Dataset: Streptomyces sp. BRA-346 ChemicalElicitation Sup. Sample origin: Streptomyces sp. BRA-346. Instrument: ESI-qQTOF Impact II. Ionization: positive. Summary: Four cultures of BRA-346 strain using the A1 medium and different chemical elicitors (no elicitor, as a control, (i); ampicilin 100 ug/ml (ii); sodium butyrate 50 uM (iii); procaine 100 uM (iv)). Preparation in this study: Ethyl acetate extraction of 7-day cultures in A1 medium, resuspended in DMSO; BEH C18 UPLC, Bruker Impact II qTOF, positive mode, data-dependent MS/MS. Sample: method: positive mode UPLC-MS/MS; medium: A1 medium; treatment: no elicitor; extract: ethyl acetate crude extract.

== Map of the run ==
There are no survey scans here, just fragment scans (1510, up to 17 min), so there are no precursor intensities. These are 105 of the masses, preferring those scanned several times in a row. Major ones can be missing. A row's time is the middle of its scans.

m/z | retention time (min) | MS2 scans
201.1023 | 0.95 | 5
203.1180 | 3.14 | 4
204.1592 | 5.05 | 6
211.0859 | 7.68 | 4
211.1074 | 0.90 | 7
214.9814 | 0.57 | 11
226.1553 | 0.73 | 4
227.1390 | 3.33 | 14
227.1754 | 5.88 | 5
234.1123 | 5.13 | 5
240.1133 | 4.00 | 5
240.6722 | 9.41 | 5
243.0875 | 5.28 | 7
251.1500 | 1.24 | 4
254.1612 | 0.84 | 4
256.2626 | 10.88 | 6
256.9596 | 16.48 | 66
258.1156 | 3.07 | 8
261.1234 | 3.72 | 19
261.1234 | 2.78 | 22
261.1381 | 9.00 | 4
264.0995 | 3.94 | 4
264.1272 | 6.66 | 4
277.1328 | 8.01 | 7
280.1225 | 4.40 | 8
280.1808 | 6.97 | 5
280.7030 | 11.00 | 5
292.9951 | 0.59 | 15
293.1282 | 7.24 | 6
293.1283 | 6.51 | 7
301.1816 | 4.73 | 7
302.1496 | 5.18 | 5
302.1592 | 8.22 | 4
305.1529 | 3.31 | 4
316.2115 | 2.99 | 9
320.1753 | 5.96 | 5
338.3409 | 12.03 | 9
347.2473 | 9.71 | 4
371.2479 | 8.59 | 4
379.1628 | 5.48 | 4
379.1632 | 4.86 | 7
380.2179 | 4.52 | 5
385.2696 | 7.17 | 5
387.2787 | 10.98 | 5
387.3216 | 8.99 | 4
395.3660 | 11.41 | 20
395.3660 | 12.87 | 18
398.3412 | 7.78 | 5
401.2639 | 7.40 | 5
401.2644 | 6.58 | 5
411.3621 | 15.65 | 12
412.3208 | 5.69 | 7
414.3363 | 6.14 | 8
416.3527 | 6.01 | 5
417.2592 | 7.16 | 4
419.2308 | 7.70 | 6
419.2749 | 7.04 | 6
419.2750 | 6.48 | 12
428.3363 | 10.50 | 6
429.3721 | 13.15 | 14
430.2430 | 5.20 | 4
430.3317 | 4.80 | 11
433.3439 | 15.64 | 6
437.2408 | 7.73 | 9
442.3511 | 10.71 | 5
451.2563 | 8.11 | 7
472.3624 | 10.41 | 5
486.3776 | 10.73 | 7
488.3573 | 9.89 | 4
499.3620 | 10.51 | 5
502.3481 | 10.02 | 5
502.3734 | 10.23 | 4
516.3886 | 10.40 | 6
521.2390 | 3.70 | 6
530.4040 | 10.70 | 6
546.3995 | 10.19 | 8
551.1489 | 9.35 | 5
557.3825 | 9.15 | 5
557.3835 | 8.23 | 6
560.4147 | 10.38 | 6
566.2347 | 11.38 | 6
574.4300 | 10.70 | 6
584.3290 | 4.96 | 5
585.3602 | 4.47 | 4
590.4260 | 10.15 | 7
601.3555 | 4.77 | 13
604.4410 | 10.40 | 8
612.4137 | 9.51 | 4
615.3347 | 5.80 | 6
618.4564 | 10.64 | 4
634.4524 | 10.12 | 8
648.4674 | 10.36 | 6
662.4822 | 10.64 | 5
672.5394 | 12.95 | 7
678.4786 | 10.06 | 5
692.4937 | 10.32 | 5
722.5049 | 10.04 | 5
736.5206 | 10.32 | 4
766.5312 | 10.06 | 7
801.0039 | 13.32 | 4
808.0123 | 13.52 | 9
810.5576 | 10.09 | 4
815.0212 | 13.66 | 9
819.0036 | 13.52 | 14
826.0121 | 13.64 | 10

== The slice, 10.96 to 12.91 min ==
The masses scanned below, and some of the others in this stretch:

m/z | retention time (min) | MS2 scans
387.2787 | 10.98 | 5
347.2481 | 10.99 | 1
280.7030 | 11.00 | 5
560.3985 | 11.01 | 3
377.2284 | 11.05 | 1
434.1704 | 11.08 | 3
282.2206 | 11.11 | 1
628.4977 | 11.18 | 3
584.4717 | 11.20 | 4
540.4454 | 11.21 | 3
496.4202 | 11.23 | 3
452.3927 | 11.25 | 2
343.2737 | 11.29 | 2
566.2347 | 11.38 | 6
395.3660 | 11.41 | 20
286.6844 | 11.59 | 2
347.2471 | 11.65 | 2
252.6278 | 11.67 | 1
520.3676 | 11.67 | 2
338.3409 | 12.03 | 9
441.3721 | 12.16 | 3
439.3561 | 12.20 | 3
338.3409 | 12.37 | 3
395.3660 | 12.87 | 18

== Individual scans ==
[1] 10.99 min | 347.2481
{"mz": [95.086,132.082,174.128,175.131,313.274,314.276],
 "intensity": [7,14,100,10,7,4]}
The ion at 174.128 would be the monomer if this is a proton-bound dimer. Low-mass fragments fit 174.128 C12H16N+. Formula candidates: C24H31N2+, score 0.42. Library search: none.

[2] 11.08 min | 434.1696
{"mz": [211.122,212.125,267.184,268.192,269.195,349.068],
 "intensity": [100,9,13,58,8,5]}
Ion formula probably C25H28N3S2+.
Peak formulas, by exact mass: 211.122 = C14H15N2+

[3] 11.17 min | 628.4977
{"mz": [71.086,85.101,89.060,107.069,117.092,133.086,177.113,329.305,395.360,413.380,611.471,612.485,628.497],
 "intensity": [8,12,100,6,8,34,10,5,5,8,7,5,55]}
Likely formula C32H66O10 ([M+NH4]+, ion C32H70NO10+). Likely class: Organooxygen compounds.
Peak formulas, by exact mass: 628.497 = precursor; 611.471 = C32H67O10+ (loss of NH3); 329.305 = C20H41O3+; 133.086 = C6H13O3+; 89.060 = C4H9O2+; 85.101 = C6H13+; 71.086 = C5H11+
Ranked candidates for C32H66O10 [M+NH4]+: 50% CCCCCCCCCCCCCCOCCOCCOCCOCCOCCOCCOCCOCCOCCO; 50% none of these

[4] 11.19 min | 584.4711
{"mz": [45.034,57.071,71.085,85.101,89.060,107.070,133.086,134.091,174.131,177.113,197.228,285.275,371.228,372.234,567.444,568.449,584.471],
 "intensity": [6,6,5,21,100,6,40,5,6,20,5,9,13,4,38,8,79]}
[M+NH4]+ of C30H62O9; a weak lead is CCCCCCCCCCCCCCOCCOCCOCCOCCOCCOCCOCCOCCO or something close to it.
Peak formulas, by exact mass: 584.471 = precursor; 371.228 = C16H35O9+; 177.113 = C8H17O4+; 133.086 = C6H13O3+; 107.070 = C4H11O3+; 89.060 = C4H9O2+; 85.101 = C6H13+; 71.085 = C5H11+; 57.071 = C4H9+; 45.034 = C2H5O+

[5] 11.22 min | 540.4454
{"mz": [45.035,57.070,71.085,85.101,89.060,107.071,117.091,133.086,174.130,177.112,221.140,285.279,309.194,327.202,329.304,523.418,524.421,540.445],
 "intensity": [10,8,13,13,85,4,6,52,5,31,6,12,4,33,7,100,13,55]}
Likely formula C28H58O8 ([M+NH4]+, ion C28H62NO8+).
Peak formulas, by exact mass: 540.445 = precursor; 327.202 = C14H31O8+; 285.279 = C18H37O2+; 117.091 = C6H13O2+; 107.071 = C4H11O3+; 85.101 = C6H13+; 71.085 = C5H11+; 57.070 = C4H9+
Ranked candidates for C28H58O8 [M+NH4]+: 52% CCCCCCCCCCCCCCOCCOCCOCCOCCOCCOCCOCCO; 48% none of these

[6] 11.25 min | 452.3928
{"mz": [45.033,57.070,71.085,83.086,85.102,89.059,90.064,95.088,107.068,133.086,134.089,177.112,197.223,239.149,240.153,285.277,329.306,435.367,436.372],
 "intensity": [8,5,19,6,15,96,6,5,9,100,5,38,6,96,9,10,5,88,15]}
[M+NH4]+ of C24H50O6; probably CCCCCCCCCCCCCCOCCOCCOCCOCCOCCO or a near isomer.
Peak formulas, by exact mass: 435.367 = C24H51O6+ (loss of NH3); 239.149 = C10H23O6+; 83.086 = C6H11+; 71.085 = C5H11+; 57.070 = C4H9+; 45.033 = C2H5O+

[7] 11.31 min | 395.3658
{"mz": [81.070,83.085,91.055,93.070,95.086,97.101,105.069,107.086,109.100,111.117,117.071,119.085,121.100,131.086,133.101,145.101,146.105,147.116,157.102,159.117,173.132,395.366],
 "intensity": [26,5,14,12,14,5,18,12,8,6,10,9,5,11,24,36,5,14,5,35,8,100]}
Ion formula probably C29H47+.
Peak formulas, by exact mass: 395.366 = precursor; 173.132 = C13H17+; 159.117 = C12H15+; 147.116 = C11H15+; 145.101 = C11H13+; 133.101 = C10H13+; 131.086 = C10H11+; 121.100 = C9H13+; 119.085 = C9H11+; 117.071 = C9H9+; 111.117 = C8H15+; 109.100 = C8H13+; 107.086 = C8H11+; 105.069 = C8H9+; 97.101 = C7H13+; 95.086 = C7H11+; 93.070 = C7H9+; 91.055 = C7H7+; 83.085 = C6H11+; 81.070 = C6H9+
Ranked candidates: 19% Ikshusterol, CCC(CCC(C)C1CCC2C3C(O)C=C4CC(O)CCC4(C)C3CCC12C)C(C)C as [M+H-2H2O]+; 4% Stigmast-4-ene-3,6-diol, CCC(CCC(C)C1CCC2C3CC(O)C4=CC(O)CCC4(C)C3CCC12C)C(C)C as [M+H-2H2O]+; 4% CCC(CCC(C)C1CCC2C3C=CC4=CC=CCC4(C)C3CCC12C)C(C)C as [M+H]+; 73% none of these

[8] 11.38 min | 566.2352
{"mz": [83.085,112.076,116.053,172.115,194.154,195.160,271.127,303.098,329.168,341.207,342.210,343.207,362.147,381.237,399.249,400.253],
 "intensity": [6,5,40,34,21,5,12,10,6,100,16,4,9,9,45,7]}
Low-mass fragments fit 112.076 C6H10NO+, 83.085 C6H11+. No formula scored well. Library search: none.

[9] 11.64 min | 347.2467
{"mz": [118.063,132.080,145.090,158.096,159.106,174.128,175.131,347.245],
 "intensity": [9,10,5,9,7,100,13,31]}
Ion formula C24H31N2+; adduct and structure open. May be an in-source fragment.
Peak formulas, by exact mass: 347.245 = precursor; 174.128 = C12H16N+; 158.096 = C11H12N+; 132.080 = C9H10N+

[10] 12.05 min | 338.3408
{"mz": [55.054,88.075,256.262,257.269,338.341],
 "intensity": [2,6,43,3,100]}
Ion formula C22H44NO+; adduct and structure open.

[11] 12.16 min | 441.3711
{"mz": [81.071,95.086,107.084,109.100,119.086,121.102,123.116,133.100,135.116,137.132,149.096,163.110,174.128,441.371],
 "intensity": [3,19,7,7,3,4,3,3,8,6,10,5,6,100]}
Ion formula C30H49O2+; adduct and structure open. This scan alone may not settle the call.
Peak formulas, by exact mass: 441.371 = precursor; 149.096 = C10H13O+; 137.132 = C10H17+; 123.116 = C9H15+; 119.086 = C9H11+; 109.100 = C8H13+; 95.086 = C7H11+; 81.071 = C6H9+

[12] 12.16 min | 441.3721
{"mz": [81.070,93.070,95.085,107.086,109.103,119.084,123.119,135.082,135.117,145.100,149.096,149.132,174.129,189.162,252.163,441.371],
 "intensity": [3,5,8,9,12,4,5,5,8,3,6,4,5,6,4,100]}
Ion formula C30H49O2+; adduct and structure open.
Peak formulas, by exact mass: 441.371 = precursor; 149.132 = C11H17+; 149.096 = C10H13O+; 135.117 = C10H15+; 107.086 = C8H11+; 95.085 = C7H11+; 93.070 = C7H9+; 81.070 = C6H9+
Ranked candidates: 11% 11-oxo-alpha-amyrin, CC1CCC2(C)CCC3(C)C(=CC(=O)C4C5(C)CCC(O)C(C)(C)C5CCC43C)C2C1C as [M+H]+; 5% Primulagenin A, CC1(C)CCC2(CO)C(O)CC3(C)C(=CCC4C5(C)CCC(O)C(C)(C)C5CCC43C)C2C1 as [M+H-H2O]+; 4% CC(O)(CCC1OC1(C)C)C1CCC2(C)C1C(O)CC1C3(C)CCC(O)C(C)(C)C3CCC12C as [M+H-2H2O]+; 80% none of these

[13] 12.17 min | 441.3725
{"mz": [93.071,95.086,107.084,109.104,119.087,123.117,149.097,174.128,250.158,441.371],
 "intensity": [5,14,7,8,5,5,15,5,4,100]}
Ion formula C30H49O2+; adduct and structure open.
Peak formulas, by exact mass: 441.371 = precursor; 149.097 = C10H13O+; 123.117 = C9H15+; 95.086 = C7H11+; 93.071 = C7H9+

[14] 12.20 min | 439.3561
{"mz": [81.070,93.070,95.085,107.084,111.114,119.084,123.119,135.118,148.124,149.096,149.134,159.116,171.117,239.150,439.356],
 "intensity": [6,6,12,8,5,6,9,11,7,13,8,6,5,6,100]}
Ion formula C30H47O2+; adduct and structure open.
Peak formulas, by exact mass: 439.356 = precursor; 171.117 = C13H15+; 159.116 = C12H15+; 149.096 = C10H13O+; 135.118 = C10H15+; 95.085 = C7H11+; 93.070 = C7H9+; 81.070 = C6H9+

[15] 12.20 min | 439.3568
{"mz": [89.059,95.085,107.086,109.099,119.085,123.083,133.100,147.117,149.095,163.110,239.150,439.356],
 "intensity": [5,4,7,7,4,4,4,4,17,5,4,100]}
Ion formula probably C30H47O2+.

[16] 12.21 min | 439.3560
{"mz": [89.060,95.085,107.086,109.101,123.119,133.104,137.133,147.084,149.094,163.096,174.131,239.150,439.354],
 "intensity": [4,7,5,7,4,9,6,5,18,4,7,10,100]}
Low-mass fragments fit 109.101 C8H13+, 95.085 C7H11+, 89.060 C4H9O2+. No formula scored well. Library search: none.

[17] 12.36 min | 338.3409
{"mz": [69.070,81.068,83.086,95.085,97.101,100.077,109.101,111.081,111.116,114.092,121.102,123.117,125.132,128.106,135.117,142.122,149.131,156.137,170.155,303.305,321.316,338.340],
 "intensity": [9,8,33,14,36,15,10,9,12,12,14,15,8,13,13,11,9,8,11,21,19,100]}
Likely formula C22H43NO ([M+H]+, ion C22H44NO+).
Peak formulas, by exact mass: 338.340 = precursor; 321.316 = C22H41O+ (loss of NH3); 303.305 = C22H39+ (loss of H2O + NH3); 142.122 = C8H16NO+; 135.117 = C10H15+; 128.106 = C7H14NO+; 125.132 = C9H17+; 123.117 = C9H15+; 121.102 = C9H13+; 114.092 = C6H12NO+; 111.116 = C8H15+; 111.081 = C7H11O+; 109.101 = C8H13+; 97.101 = C7H13+; 95.085 = C7H11+; 83.086 = C6H11+; 69.070 = C5H9+

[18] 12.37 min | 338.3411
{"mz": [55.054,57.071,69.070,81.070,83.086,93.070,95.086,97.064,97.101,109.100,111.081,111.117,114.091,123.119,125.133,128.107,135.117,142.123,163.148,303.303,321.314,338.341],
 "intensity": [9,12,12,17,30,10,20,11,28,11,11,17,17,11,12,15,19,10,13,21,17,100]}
Likely formula C22H43NO ([M+H]+, ion C22H44NO+).
Peak formulas, by exact mass: 338.341 = precursor; 163.148 = C12H19+; 142.123 = C8H16NO+; 135.117 = C10H15+; 128.107 = C7H14NO+; 125.133 = C9H17+; 114.091 = C6H12NO+; 111.117 = C8H15+; 111.081 = C7H11O+; 97.101 = C7H13+; 97.064 = C6H9O+; 95.086 = C7H11+; 93.070 = C7H9+; 83.086 = C6H11+; 81.070 = C6H9+; 69.070 = C5H9+; 55.054 = C4H7+

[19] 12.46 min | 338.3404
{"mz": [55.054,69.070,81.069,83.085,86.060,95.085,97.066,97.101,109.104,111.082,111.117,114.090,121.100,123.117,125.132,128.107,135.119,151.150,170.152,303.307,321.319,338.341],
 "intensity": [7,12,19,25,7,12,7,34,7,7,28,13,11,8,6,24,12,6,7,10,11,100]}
Lipid FA 22:1 amide (C22H43NO, [M+H]+); chains and positions are not fixed.
Peak formulas, by exact mass: 338.341 = precursor; 128.107 = C7H14NO+; 125.132 = C9H17+; 123.117 = C9H15+; 121.100 = C9H13+; 111.117 = C8H15+; 97.101 = C7H13+; 97.066 = C6H9O+; 95.085 = C7H11+; 86.060 = C4H8NO+; 83.085 = C6H11+; 81.069 = C6H9+; 69.070 = C5H9+; 55.054 = C4H7+

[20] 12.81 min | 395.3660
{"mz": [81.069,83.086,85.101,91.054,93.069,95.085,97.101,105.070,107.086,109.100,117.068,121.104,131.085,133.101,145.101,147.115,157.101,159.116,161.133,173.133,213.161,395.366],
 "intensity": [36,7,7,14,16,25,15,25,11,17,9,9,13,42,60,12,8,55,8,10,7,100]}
Likely formula C29H50O2 ([M+H-2H2O]+, ion C29H47+).
Peak formulas, by exact mass: 395.366 = precursor; 173.133 = C13H17+; 161.133 = C12H17+; 159.116 = C12H15+; 157.101 = C12H13+; 145.101 = C11H13+; 133.101 = C10H13+; 131.085 = C10H11+; 109.100 = C8H13+; 107.086 = C8H11+; 105.070 = C8H9+; 97.101 = C7H13+; 95.085 = C7H11+; 93.069 = C7H9+; 91.054 = C7H7+; 85.101 = C6H13+; 83.086 = C6H11+; 81.069 = C6H9+

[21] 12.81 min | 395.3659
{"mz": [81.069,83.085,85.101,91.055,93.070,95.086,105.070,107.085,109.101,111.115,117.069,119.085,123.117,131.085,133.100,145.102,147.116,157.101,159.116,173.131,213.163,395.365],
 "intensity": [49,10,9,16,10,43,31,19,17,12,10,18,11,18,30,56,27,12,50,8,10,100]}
Likely formula C29H50O2 ([M+H-2H2O]+, ion C29H47+).
Peak formulas, by exact mass: 395.365 = precursor; 213.163 = C16H21+; 159.116 = C12H15+; 157.101 = C12H13+; 145.102 = C11H13+; 133.100 = C10H13+; 131.085 = C10H11+; 123.117 = C9H15+; 119.085 = C9H11+; 109.101 = C8H13+; 107.085 = C8H11+; 105.070 = C8H9+; 95.086 = C7H11+; 93.070 = C7H9+; 91.055 = C7H7+; 85.101 = C6H13+; 83.085 = C6H11+; 81.069 = C6H9+

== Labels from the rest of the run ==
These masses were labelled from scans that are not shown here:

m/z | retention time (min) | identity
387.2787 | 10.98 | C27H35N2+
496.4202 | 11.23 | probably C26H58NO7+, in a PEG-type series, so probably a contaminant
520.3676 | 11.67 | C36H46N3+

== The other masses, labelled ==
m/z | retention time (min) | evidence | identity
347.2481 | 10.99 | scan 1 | no label
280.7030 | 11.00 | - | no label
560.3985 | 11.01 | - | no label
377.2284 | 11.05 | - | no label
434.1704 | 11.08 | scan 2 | tentatively C25H28N3S2+
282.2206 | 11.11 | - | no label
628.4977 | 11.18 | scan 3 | probably C32H66O10 [M+NH4]+, in a PEG-type series, so probably a contaminant
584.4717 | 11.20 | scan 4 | tentatively CCCCCCCCCCCCCCOCCOCCOCCOCCOCCOCCOCCOCCO or an isomer, C30H62O9 [M+NH4]+, usually a lab contaminant
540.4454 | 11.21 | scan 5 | probably C28H58O8 [M+NH4]+, in a PEG-type series, so probably a contaminant
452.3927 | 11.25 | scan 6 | likely CCCCCCCCCCCCCCOCCOCCOCCOCCOCCO or an isomer, C24H50O6 [M+NH4]+, usually a lab contaminant
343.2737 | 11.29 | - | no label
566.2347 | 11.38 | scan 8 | no label
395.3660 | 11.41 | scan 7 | tentatively C29H47+
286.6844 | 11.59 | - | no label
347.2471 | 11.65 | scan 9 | probably C24H31N2+
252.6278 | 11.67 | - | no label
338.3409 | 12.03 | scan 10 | probably C22H44NO+
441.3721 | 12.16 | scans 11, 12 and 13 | probably C30H49O2+
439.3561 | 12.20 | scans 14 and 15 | C30H47O2+
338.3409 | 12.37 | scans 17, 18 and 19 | FA 22:1 amide, C22H43NO [M+H]+, usually a lab contaminant
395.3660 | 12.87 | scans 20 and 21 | probably C29H50O2 [M+H-2H2O]+